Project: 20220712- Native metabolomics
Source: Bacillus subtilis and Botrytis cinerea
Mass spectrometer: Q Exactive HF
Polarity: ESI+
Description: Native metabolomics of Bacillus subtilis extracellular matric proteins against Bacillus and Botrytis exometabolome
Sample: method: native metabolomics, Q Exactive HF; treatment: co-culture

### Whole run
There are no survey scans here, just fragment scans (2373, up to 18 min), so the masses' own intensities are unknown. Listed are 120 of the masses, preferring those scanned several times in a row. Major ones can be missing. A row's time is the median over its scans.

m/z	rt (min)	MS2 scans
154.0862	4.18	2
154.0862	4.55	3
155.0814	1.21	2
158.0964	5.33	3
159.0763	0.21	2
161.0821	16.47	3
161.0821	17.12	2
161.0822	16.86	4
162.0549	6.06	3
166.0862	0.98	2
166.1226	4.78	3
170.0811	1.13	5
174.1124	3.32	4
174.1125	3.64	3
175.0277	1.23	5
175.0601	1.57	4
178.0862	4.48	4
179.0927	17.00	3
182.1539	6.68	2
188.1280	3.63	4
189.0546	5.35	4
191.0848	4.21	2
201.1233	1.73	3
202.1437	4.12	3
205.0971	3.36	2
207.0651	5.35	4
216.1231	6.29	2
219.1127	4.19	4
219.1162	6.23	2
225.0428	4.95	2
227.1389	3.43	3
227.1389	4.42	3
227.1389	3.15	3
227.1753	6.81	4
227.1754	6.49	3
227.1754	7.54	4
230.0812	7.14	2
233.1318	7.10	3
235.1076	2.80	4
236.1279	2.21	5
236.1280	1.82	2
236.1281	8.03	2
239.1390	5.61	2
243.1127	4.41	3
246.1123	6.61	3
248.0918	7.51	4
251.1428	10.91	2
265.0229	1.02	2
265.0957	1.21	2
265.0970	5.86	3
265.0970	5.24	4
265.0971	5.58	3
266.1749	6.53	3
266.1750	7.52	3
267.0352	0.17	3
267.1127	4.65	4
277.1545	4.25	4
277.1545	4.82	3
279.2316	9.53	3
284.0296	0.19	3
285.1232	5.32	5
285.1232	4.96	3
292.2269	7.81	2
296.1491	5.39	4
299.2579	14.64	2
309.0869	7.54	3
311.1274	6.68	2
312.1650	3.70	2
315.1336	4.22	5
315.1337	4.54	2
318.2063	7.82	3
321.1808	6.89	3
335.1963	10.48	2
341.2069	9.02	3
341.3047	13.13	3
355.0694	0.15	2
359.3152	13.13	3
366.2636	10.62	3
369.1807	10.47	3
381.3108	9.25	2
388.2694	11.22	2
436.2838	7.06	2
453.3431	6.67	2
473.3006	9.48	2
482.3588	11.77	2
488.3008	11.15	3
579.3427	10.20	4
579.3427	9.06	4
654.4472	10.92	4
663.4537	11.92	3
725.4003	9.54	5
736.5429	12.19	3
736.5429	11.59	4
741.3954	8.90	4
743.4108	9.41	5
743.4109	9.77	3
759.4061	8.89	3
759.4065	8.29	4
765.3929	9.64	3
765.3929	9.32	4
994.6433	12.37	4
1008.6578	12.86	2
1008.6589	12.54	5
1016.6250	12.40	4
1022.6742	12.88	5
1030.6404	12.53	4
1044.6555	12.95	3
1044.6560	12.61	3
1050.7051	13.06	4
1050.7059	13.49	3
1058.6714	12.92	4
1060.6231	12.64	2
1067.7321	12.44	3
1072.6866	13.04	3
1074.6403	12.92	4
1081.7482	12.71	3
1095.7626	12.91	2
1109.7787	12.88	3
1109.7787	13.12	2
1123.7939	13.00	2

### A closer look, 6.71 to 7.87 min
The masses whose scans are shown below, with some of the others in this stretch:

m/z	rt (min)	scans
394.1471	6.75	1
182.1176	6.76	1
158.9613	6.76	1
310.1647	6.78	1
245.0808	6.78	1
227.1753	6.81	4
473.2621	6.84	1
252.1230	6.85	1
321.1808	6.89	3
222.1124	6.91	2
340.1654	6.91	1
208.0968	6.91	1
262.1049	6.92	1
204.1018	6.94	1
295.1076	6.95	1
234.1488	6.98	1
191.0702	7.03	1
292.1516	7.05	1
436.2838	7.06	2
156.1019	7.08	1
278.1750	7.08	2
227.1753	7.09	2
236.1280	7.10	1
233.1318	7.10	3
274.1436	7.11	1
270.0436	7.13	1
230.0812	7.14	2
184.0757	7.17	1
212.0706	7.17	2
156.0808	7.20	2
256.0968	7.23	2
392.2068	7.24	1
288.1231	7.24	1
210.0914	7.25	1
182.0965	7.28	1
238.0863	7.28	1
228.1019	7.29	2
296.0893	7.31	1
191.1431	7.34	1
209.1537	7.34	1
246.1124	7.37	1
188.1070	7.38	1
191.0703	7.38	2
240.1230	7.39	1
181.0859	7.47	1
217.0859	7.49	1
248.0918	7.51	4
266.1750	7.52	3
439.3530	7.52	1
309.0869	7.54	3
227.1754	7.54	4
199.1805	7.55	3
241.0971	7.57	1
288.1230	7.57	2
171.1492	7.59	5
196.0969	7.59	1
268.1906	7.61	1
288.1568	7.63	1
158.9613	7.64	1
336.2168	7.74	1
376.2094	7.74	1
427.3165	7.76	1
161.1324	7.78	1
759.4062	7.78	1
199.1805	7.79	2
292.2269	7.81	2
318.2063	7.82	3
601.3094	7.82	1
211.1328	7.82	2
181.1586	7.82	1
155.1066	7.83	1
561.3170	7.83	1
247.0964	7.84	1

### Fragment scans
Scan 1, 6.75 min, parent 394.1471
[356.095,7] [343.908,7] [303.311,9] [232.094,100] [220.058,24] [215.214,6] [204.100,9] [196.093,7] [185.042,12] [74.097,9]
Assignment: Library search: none. No confident formula. Neutral losses: C6H10O5 to 232.094. By mass alone: 74.097 C4H12N+.

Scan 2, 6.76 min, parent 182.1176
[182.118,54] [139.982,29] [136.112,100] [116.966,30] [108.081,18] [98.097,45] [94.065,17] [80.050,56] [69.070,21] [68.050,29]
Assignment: The ion is C10H16NO2+. Confidence 1.00. Likely class: Carboxylic acids and derivatives.
Fragment ions:
- 68.050 C4H6N+
- 69.070 C5H9+
- 80.050 C5H6N+
- 94.065 C6H8N+ (loss of C4H8O2)
- 98.097 C6H12N+ (loss of C4H4O2)
- 108.081 C7H10N+ (loss of C3H6O2)
- 136.112 C9H14N+ (loss of CH2O2)
- 182.118 precursor

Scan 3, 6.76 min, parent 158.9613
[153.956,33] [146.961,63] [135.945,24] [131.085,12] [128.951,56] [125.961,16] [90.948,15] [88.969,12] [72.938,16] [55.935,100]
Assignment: Reads as salt cluster ion. Confidence 0.80.

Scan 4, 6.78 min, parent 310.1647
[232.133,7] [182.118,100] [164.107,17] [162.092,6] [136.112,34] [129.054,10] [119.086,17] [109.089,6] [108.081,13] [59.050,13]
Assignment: The ion is C16H24NO5+. Confidence 0.96.
Fragment ions:
- 59.050 C3H7O+
- 108.081 C7H10N+
- 119.086 C9H11+
- 129.054 C6H9O3+
- 136.112 C9H14N+
- 162.092 C10H12NO+
- 164.107 C10H14NO+
- 182.118 C10H16NO2+
- 232.133 C14H18NO2+ (loss of C2H6O3)

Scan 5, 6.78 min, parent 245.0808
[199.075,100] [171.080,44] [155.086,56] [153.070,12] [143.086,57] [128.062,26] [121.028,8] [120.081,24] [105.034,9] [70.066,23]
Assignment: Level 4: C14H12O4 | [M+H]+.
Fragment ions:
- 105.034 C7H5O+
- 121.028 C7H5O2+
- 128.062 C10H8+•
- 143.086 C11H11+
- 153.070 C12H9+ (loss of C2H4O4)
- 155.086 C12H11+ (loss of C2H2O4)
- 171.080 C12H11O+ (loss of C2H2O3)
- 199.075 C13H11O2+ (loss of CH2O2)

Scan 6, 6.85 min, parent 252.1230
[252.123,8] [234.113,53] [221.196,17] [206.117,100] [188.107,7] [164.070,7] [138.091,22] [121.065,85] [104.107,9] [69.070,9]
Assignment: Likely formula C13H17NO4 ([M+H]+, ion C13H18NO4+). Confidence 0.97. Likely class: Phenols.
Fragment ions:
- 69.070 C5H9+
- 104.107 C5H14NO+
- 121.065 C8H9O+
- 138.091 C8H12NO+
- 164.070 C9H10NO2+ (loss of C4H8O2)
- 188.107 C12H14NO+ (loss of CH2O2 + H2O)
- 206.117 C12H16NO2+ (loss of CH2O2)
- 234.113 C13H16NO3+ (loss of H2O)
- 252.123 precursor
Ranked candidates for C13H17NO4 [M+H]+:
- 5-[2-(4-hydroxyphenyl)ethylamino]-5-oxopentanoic acid, O=C(O)CCCC(=O)NCCc1ccc(O)cc1 (in silico): 0.20
- other: 0.80

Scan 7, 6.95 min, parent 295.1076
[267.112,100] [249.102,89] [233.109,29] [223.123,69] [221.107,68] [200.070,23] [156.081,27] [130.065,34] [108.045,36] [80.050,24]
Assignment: Likely formula C17H14N2O3 ([M+H]+, ion C17H15N2O3+). Confidence 0.97.
Fragment ions:
- 80.050 C5H6N+
- 108.045 C6H6NO+
- 130.065 C9H8N+
- 156.081 C11H10N+
- 200.070 C12H10NO2+ (loss of C5H5NO)
- 221.107 C15H13N2+ (loss of C2H2O3)
- 223.123 C15H15N2+ (loss of C2O3)
- 233.109 C16H13N2+ (loss of CH2O3)
Ranked candidates for C17H14N2O3 [M+H]+:
- O=Cc1ccc2n1C(Cc1c[nH]c3ccccc13)C(=O)OC2: 0.14
- O=Cc1ccc2n1C(C(=O)O)Cc1c([nH]c3ccccc13)C2 (in silico): 0.04
- other: 0.82

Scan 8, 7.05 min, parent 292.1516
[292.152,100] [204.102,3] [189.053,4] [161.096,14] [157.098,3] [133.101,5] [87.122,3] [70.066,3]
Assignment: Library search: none. No confident formula. By mass alone: 133.101 C10H13+, 70.066 C4H8N+. Possible markers: 70.066 (proline immonium).

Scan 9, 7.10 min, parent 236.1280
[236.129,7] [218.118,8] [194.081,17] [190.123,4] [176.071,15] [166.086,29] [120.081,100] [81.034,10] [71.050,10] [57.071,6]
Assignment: Tentatively Phe-C4:0, CCCC(=O)NC(Cc1ccccc1)C(=O)O (C13H17NO3, [M+H]+). Confidence 0.51. Likely class: Carboxylic acids and derivatives.
Fragment ions:
- 57.071 C4H9+
- 71.050 C4H7O+
- 81.034 C5H5O+
- 120.081 C8H10N+
- 166.086 C9H12NO2+ (loss of C4H6O)
- 176.071 C10H10NO2+ (loss of C3H8O)
- 190.123 C12H16NO+ (loss of CH2O2)
- 194.081 C10H12NO3+ (loss of C3H6)
- 218.118 C13H16NO2+ (loss of H2O)
- 236.129 precursor
Ranked candidates for C13H17NO3 [M+H]+:
- Phe-C4:0, CCCC(=O)NC(Cc1ccccc1)C(=O)O: 0.51
- 2-(2-methylpropanoylamino)-3-phenylpropanoic acid, CC(C)C(=O)NC(Cc1ccccc1)C(=O)O: 0.18
- other: 0.31

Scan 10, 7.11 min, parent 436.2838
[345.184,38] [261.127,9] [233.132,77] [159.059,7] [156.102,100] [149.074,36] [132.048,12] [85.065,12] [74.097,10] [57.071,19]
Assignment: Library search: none. No confident formula. By mass alone: 156.102 C8H14NO2+, 85.065 C5H9O+, 74.097 C4H12N+.

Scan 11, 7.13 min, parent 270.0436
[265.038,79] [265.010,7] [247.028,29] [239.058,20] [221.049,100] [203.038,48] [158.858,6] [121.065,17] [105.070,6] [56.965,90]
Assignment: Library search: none. No confident formula. By mass alone: 121.065 C8H9O+, 105.070 C8H9+.

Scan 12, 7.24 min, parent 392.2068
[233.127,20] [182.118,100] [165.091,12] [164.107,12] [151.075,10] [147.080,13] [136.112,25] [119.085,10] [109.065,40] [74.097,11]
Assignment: Ion formula probably C21H30NO6+. Confidence 0.77.
Fragment ions:
- 74.097 C4H12N+
- 109.065 C7H9O+
- 119.085 C9H11+
- 136.112 C9H14N+
- 147.080 C10H11O+
- 151.075 C9H11O2+
- 164.107 C10H14NO+
- 165.091 C10H13O2+
- 182.118 C10H16NO2+

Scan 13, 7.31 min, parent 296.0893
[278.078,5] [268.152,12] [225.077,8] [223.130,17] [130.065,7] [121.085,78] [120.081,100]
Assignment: The ion is C15H15NNaO4+. Another ion of the same compound would help confirm this.

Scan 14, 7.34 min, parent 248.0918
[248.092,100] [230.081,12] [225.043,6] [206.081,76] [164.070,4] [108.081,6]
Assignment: Ion formula probably C13H14NO4+. Confidence 0.51.
Fragment ions:
- 108.081 C7H10N+
- 164.070 C9H10NO2+ (loss of C4H4O2)
- 206.081 C11H12NO3+ (loss of C2H2O)
- 230.081 C13H12NO3+ (loss of H2O)
- 248.092 precursor

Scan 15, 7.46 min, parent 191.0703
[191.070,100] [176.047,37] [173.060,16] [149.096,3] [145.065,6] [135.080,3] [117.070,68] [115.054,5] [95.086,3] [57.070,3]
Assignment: The ion is C11H11O3+. Confidence 1.00.
Fragment ions:
- 115.054 C9H7+ (loss of C2H4O3)
- 117.070 C9H9+ (loss of C2H2O3)
- 135.080 C9H11O+ (loss of C2O2)
- 145.065 C10H9O+ (loss of CH2O2)
- 173.060 C11H9O2+ (loss of H2O)
- 176.047 C10H8O3+•
- 191.070 precursor

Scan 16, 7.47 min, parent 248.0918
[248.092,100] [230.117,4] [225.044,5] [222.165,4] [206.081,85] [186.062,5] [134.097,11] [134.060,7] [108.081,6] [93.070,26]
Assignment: Formula C13H13NO4 ([M+H]+), rings plus double bonds: 8. No structure assigned.
Fragment ions:
- 93.070 C7H9+
- 108.081 C7H10N+
- 134.060 C8H8NO+
- 134.097 C9H12N+
- 206.081 C11H12NO3+ (loss of C2H2O)
- 248.092 precursor

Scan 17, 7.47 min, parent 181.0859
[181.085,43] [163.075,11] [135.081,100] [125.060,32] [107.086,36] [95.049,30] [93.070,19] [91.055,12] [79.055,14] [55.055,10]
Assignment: The ion is C10H13O3+. Confidence 1.00.
Fragment ions:
- 55.055 C4H7+
- 79.055 C6H7+
- 91.055 C7H7+ (loss of C3H6O3)
- 93.070 C7H9+ (loss of C3H4O3)
- 95.049 C6H7O+ (loss of C4H6O2)
- 107.086 C8H11+ (loss of C2H2O3)
- 125.060 C7H9O2+ (loss of C3H4O)
- 135.081 C9H11O+ (loss of CH2O2)
- 163.075 C10H11O2+ (loss of H2O)
- 181.085 precursor

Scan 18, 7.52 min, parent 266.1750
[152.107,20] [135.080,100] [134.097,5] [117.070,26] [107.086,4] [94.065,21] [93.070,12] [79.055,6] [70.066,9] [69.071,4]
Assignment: The ion is C15H24NO3+. Confidence 1.00.
Fragment ions:
- 69.071 C5H9+
- 70.066 C4H8N+
- 79.055 C6H7+
- 93.070 C7H9+
- 94.065 C6H8N+
- 107.086 C8H11+
- 117.070 C9H9+
- 134.097 C9H12N+
- 135.080 C9H11O+
- 152.107 C9H14NO+

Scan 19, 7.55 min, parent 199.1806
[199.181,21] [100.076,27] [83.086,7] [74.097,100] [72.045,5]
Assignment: The ion is C11H23N2O+. Confidence 1.00. Likely class: Organic carbonic acids and derivatives. May be an in-source fragment.
Fragment ions:
- 72.045 C3H6NO+
- 74.097 C4H12N+
- 83.086 C6H11+
- 100.076 C5H10NO+ (loss of C6H13N)
- 199.181 precursor

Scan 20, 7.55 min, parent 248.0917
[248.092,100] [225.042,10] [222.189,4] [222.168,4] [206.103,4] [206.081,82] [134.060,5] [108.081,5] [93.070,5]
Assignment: Level 4: C13H13NO4 | [M+H]+.
Fragment ions:
- 93.070 C7H9+
- 108.081 C7H10N+
- 134.060 C8H8NO+
- 206.081 C11H12NO3+ (loss of C2H2O)
- 248.092 precursor

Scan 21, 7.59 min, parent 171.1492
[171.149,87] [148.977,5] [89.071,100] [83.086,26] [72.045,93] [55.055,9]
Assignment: Likely formula C9H18N2O ([M+H]+, ion C9H19N2O+). Confidence 0.91.
Fragment ions:
- 55.055 C4H7+
- 72.045 C3H6NO+ (loss of C6H13N)
- 83.086 C6H11+ (loss of C3H8N2O)
- 89.071 C3H9N2O+ (loss of C6H10)
- 171.149 precursor
Ranked candidates for C9H18N2O [M+H]+:
- 3-Cyclohexyl-1,1-dimethylurea, CN(C)C(=O)NC1CCCCC1: 0.28
- other: 0.72

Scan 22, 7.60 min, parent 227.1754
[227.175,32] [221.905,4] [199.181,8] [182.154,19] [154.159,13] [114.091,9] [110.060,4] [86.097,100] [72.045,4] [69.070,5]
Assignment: The ion is C12H23N2O2+. Confidence 1.00. Likely class: Carboxylic acids and derivatives.
Fragment ions:
- 69.070 C5H9+
- 72.045 C3H6NO+
- 86.097 C5H12N+
- 110.060 C6H8NO+
- 114.091 C6H12NO+
- 154.159 C10H20N+ (loss of C2H3NO2)
- 182.154 C11H20NO+ (loss of CH3NO)
- 199.181 C11H23N2O+ (loss of CO)
- 227.175 precursor

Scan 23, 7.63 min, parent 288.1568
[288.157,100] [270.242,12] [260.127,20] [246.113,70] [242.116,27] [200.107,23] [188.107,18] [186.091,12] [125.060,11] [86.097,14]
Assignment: The ion is C15H23NNaO3+. Another ion of the same compound would help confirm this. Confidence 0.98.
Fragment ions:
- 86.097 C5H12N+
- 125.060 C7H9O2+
- 186.091 C12H12NO+
- 188.107 C12H14NO+
- 200.107 C13H14NO+
- 242.116 C13H17NNaO2+ (loss of C2H6O)
- 260.127 C13H19NNaO3+ (loss of C2H4)
- 288.157 precursor

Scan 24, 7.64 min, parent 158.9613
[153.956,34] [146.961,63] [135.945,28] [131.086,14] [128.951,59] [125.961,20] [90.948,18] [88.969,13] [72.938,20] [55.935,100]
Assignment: Reads as salt cluster ion. Confidence 0.80.

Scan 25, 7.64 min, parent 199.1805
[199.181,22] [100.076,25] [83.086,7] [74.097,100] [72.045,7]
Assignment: The ion is C11H23N2O+. Confidence 1.00. Likely class: Organic carbonic acids and derivatives. May be an in-source fragment.
Fragment ions:
- 72.045 C3H6NO+
- 74.097 C4H12N+
- 83.086 C6H11+
- 100.076 C5H10NO+ (loss of C6H13N)
- 199.181 precursor

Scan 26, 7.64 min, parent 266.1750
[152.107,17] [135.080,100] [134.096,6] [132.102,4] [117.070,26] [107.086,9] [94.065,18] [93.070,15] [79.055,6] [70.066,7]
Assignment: Likely formula C15H23NO3 ([M+H]+, ion C15H24NO3+). Confidence 0.71.
Fragment ions:
- 70.066 C4H8N+
- 79.055 C6H7+
- 93.070 C7H9+
- 94.065 C6H8N+
- 107.086 C8H11+
- 117.070 C9H9+
- 132.102 C6H14NO2+
- 134.096 C9H12N+
- 135.080 C9H11O+
- 152.107 C9H14NO+

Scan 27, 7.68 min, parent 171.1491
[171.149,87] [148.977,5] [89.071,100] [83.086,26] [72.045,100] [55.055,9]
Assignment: Likely formula C9H18N2O ([M+H]+, ion C9H19N2O+). Confidence 0.91.
Fragment ions:
- 55.055 C4H7+
- 72.045 C3H6NO+ (loss of C6H13N)
- 83.086 C6H11+ (loss of C3H8N2O)
- 89.071 C3H9N2O+ (loss of C6H10)
- 171.149 precursor
Ranked candidates for C9H18N2O [M+H]+:
- 3-Cyclohexyl-1,1-dimethylurea, CN(C)C(=O)NC1CCCCC1: 0.28
- other: 0.72

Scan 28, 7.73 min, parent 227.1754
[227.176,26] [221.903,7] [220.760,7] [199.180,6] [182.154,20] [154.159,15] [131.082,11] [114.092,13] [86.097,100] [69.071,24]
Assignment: Likely formula C12H22N2O2 ([M+H]+, ion C12H23N2O2+). Confidence 0.95.
Fragment ions:
- 69.071 C5H9+
- 86.097 C5H12N+
- 114.092 C6H12NO+
- 131.082 C5H11N2O2+ (loss of C7H12)
- 154.159 C10H20N+ (loss of C2H3NO2)
- 182.154 C11H20NO+ (loss of CH3NO)
- 199.180 C11H23N2O+ (loss of CO)
- 227.176 precursor
Ranked candidates for C12H22N2O2 [M+H]+:
- Cyclo(L-leucyl-leucyl), CC(C)CC1NC(=O)C(CC(C)C)NC1=O: 0.51
- Cyclo-(Leu-Ile), CCC(C)C1N=C(O)C(CC(C)C)N=C1O: 0.04
- other: 0.45

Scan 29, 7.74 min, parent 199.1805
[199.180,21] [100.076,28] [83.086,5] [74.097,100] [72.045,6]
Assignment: The ion is C11H23N2O+. Confidence 1.00. Likely class: Organic carbonic acids and derivatives. May be an in-source fragment.
Fragment ions:
- 72.045 C3H6NO+
- 74.097 C4H12N+
- 83.086 C6H11+
- 100.076 C5H10NO+ (loss of C6H13N)
- 199.180 precursor

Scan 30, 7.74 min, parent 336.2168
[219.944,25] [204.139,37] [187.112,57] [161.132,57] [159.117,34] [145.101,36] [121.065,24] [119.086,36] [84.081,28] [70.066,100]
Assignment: Likely formula C19H29NO4 ([M+H]+, ion C19H30NO4+). Confidence 0.80.
Fragment ions:
- 70.066 C4H8N+
- 84.081 C5H10N+
- 119.086 C9H11+
- 121.065 C8H9O+
- 145.101 C11H13+
- 159.117 C12H15+
- 161.132 C12H17+
- 187.112 C13H15O+
- 204.139 C13H18NO+

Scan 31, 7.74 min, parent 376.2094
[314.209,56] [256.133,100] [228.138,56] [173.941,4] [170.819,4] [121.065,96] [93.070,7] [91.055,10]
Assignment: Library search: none. No confident formula. By mass alone: 121.065 C8H9O+, 93.070 C7H9+, 91.055 C7H7+.

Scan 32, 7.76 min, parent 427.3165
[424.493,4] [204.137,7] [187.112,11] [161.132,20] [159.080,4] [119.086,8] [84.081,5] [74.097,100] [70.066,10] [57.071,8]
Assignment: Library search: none. Candidate ion formulas, none certain: C23H43N2O5+ 0.81. Top candidate: [M+H]+ of C23H42N2O5. Under C23H43N2O5+: assigned ions: 187.112 C13H15O+, 161.132 C12H17+, 159.080 C11H11O+, 119.086 C9H11+, 84.081 C5H10N+, 74.097 C4H12N+, 70.066 C4H8N+, 57.071 C4H9+.

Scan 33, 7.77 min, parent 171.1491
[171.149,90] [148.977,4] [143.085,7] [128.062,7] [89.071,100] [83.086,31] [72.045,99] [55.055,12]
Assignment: Likely formula C9H18N2O ([M+H]+, ion C9H19N2O+). Confidence 0.90.
Fragment ions:
- 55.055 C4H7+
- 72.045 C3H6NO+ (loss of C6H13N)
- 83.086 C6H11+ (loss of C3H8N2O)
- 89.071 C3H9N2O+ (loss of C6H10)
- 171.149 precursor
Ranked candidates for C9H18N2O [M+H]+:
- 3-Cyclohexyl-1,1-dimethylurea, CN(C)C(=O)NC1CCCCC1: 0.28
- other: 0.72

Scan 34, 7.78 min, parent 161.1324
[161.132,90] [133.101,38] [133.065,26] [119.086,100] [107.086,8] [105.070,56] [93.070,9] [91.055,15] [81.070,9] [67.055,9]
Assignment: The ion is C12H17+. Confidence 1.00.
Fragment ions:
- 67.055 C5H7+ (loss of C7H10)
- 81.070 C6H9+ (loss of C6H8)
- 91.055 C7H7+ (loss of C5H10)
- 93.070 C7H9+ (loss of C5H8)
- 105.070 C8H9+ (loss of C4H8)
- 107.086 C8H11+ (loss of C4H6)
- 119.086 C9H11+ (loss of C3H6)
- 133.101 C10H13+ (loss of C2H4)
- 161.132 precursor

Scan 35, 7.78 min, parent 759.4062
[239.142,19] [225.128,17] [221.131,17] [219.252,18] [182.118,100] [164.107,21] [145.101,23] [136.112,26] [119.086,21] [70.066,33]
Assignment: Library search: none. No confident formula. By mass alone: 136.112 C9H14N+, 119.086 C9H11+, 70.066 C4H8N+. Possible markers: 70.066 (proline immonium).

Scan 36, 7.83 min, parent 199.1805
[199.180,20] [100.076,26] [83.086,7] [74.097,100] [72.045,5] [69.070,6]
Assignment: Likely formula C11H22N2O ([M+H]+, ion C11H23N2O+). Confidence 0.96. Likely class: Organic carbonic acids and derivatives.
Fragment ions:
- 69.070 C5H9+
- 72.045 C3H6NO+
- 74.097 C4H12N+
- 83.086 C6H11+
- 100.076 C5H10NO+ (loss of C6H13N)
- 199.180 precursor
Ranked candidates for C11H22N2O [M+H]+:
- 3-cyclohexyl-1,1-diethylurea, CCN(CC)C(=O)NC1CCCCC1: 0.20
- other: 0.80

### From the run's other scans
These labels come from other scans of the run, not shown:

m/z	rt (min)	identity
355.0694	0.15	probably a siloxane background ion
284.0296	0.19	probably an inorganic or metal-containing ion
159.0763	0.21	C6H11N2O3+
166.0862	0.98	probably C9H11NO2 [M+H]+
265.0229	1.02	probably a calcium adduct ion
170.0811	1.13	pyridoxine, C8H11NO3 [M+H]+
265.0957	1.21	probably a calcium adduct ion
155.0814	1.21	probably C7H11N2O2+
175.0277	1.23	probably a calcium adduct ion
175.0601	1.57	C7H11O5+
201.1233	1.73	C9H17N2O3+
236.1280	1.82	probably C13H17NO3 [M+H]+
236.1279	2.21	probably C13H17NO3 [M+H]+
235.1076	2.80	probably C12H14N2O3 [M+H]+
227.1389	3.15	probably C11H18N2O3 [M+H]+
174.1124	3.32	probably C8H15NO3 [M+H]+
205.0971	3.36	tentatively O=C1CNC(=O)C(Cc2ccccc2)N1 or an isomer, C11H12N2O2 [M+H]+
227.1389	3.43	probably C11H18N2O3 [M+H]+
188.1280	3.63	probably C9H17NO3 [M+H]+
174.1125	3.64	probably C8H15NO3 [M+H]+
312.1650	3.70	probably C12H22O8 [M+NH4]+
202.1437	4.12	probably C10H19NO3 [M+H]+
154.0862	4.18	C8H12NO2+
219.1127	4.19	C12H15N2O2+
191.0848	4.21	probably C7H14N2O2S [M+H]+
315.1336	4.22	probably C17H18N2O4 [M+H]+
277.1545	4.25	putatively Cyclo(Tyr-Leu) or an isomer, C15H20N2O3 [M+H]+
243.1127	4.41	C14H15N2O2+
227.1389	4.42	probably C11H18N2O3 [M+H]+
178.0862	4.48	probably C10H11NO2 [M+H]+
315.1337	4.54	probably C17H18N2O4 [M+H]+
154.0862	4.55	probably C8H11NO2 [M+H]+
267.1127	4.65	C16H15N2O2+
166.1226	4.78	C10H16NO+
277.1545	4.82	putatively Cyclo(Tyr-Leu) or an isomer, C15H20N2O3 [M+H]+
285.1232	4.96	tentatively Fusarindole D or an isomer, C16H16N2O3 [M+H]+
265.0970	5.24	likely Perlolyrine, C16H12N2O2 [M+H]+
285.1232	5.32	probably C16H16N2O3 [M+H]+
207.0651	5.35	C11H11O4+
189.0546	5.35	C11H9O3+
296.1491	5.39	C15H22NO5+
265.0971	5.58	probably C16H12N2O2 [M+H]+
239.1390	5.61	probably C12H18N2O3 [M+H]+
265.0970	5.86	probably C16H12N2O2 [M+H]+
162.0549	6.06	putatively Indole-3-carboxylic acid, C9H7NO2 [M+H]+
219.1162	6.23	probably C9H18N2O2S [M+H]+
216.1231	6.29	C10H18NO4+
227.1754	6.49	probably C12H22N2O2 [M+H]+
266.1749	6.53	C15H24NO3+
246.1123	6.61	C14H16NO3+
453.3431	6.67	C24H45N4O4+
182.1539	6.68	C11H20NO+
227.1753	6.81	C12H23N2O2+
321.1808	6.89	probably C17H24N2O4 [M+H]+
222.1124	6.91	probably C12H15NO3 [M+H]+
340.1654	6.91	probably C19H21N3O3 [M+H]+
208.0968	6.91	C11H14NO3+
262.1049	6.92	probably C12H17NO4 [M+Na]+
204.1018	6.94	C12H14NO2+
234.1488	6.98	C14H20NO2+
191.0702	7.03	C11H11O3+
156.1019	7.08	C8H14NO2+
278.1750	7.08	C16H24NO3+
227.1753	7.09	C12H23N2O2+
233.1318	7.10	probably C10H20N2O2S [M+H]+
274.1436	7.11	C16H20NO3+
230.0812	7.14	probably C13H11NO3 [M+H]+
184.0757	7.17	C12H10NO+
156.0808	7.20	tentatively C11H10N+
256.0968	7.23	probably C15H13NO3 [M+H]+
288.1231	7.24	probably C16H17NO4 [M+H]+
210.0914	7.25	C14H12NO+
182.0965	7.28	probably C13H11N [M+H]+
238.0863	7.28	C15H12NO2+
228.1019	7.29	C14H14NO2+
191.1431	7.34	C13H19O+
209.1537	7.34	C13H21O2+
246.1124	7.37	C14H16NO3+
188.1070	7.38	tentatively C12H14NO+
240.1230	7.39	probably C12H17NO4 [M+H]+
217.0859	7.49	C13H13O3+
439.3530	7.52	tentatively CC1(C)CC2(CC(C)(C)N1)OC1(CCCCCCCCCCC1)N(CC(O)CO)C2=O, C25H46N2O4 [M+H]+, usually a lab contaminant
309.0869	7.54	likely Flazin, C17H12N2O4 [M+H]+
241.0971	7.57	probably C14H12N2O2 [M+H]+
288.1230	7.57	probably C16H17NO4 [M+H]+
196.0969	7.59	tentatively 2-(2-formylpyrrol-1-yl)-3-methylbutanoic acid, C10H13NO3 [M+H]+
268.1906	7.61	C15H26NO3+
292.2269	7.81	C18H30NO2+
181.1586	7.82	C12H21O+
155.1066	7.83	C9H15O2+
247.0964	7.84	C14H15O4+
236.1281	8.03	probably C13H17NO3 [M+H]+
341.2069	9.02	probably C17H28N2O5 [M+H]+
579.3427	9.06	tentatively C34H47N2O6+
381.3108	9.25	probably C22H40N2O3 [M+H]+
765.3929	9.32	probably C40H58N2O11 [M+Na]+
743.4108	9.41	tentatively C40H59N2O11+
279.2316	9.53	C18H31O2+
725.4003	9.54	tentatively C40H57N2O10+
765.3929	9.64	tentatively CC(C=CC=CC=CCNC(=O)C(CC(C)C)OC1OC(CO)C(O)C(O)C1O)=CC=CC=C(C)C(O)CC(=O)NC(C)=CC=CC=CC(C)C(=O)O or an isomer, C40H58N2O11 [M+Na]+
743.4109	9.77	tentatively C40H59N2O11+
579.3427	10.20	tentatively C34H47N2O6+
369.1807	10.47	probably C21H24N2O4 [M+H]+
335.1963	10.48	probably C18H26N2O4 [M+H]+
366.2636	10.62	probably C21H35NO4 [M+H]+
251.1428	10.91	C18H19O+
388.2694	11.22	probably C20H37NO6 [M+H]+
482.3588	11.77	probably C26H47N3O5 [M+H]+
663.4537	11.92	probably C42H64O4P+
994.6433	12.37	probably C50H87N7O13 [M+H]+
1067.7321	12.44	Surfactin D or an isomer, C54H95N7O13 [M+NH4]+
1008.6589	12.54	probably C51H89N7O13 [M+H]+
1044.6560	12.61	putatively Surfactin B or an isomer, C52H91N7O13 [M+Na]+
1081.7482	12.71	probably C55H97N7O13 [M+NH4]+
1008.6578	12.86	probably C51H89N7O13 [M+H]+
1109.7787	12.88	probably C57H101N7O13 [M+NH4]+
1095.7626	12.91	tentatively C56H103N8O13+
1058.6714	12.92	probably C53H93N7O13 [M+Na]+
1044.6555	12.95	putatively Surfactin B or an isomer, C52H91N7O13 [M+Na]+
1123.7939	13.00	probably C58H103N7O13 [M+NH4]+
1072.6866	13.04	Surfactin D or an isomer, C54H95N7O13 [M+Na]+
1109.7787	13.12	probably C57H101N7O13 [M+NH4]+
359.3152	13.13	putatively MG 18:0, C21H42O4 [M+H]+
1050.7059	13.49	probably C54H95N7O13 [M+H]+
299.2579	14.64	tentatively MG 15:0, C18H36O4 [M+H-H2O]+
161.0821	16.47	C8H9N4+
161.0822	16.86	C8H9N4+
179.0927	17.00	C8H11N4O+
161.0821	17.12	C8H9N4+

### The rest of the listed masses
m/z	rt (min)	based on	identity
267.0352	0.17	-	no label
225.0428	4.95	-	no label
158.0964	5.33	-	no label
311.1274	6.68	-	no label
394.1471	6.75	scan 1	no label
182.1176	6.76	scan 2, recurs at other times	C10H16NO2+ (perhaps background, or a peak's tail)
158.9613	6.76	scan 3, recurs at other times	probably a salt cluster ion (perhaps background, or a peak's tail)
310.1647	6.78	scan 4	C16H24NO5+
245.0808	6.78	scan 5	probably C14H12O4 [M+H]+
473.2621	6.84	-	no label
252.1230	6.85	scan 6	probably C13H17NO4 [M+H]+
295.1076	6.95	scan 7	probably C17H14N2O3 [M+H]+
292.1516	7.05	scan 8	no label
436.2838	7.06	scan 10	no label
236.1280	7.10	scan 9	tentatively Phe-C4:0, C13H17NO3 [M+H]+
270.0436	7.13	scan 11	no label
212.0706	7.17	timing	probably [M+H-H2O]+ of the molecule that gives 230.0812 (C13H11NO3)
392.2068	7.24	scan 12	tentatively C21H30NO6+
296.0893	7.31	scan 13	probably C15H15NNaO4+
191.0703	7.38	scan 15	C11H11O3+
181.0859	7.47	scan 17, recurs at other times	C10H13O3+ (perhaps background, or a peak's tail)
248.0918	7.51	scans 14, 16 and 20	probably C13H13NO4 [M+H]+
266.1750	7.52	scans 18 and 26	probably C15H23NO3 [M+H]+
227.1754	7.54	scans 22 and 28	probably C12H22N2O2 [M+H]+
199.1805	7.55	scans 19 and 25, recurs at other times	C11H23N2O+ (perhaps background, or a peak's tail)
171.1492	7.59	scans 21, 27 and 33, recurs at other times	probably C9H18N2O [M+H]+ (perhaps background, or a peak's tail)
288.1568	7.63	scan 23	probably C15H23NNaO3+
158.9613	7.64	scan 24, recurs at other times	probably a salt cluster ion (perhaps background, or a peak's tail)
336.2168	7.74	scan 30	probably C19H29NO4 [M+H]+
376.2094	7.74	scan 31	no label
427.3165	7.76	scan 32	no label
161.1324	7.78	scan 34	C12H17+
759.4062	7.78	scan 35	no label
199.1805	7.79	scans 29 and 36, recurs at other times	probably C11H22N2O [M+H]+ (perhaps background, or a peak's tail)
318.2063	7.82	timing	probably [M+H-H2O]+ of the molecule that gives 336.2168 (C19H29NO4)
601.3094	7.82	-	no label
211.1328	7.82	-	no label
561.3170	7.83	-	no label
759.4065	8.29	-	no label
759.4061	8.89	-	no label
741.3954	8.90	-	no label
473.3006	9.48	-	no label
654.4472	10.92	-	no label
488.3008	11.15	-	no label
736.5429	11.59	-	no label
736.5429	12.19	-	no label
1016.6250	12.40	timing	probably [M+Na]+ of the molecule that gives 994.6433 (C50H87N7O13)
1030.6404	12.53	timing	probably [M+Na]+ of the molecule that gives 1008.6589 (C51H89N7O13)
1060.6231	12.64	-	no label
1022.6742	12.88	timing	probably [M+H]+ of the molecule that gives 1044.6555 (putatively Surfactin B or an isomer)
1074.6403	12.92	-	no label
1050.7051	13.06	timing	probably [M+H]+ of the molecule that gives 1072.6866 (Surfactin D or an isomer)
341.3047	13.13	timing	probably [M+H-H2O]+ of the molecule that gives 359.3152 (putatively MG 18:0)

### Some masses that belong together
- At 7.14 min, 2 masses probably come from one molecule, C13H11NO3: 230.0812 [M+H]+ and 212.0706 [M+H-H2O]+.
- At 7.74 min, 2 masses probably come from one molecule, C19H29NO4: 336.2168 [M+H]+ and 318.2063 [M+H-H2O]+.
- At 12.37 min, 2 masses probably come from one molecule, C50H87N7O13: 994.6433 [M+H]+ and 1016.6250 [M+Na]+.
- At 12.54 min, 2 masses probably come from one molecule, C51H89N7O13: 1008.6589 [M+H]+ and 1030.6404 [M+Na]+.
- At 12.95 min, 2 masses probably come from one molecule, putatively Surfactin B or an isomer (C52H91N7O13): 1044.6555 [M+Na]+ and 1022.6742 [M+H]+.
- At 13.04 min, 2 masses probably come from one molecule, Surfactin D or an isomer (C54H95N7O13): 1072.6866 [M+Na]+ and 1050.7051 [M+H]+.
- At 13.13 min, 2 masses probably come from one molecule, putatively MG 18:0 (C21H42O4): 359.3152 [M+H]+ and 341.3047 [M+H-H2O]+.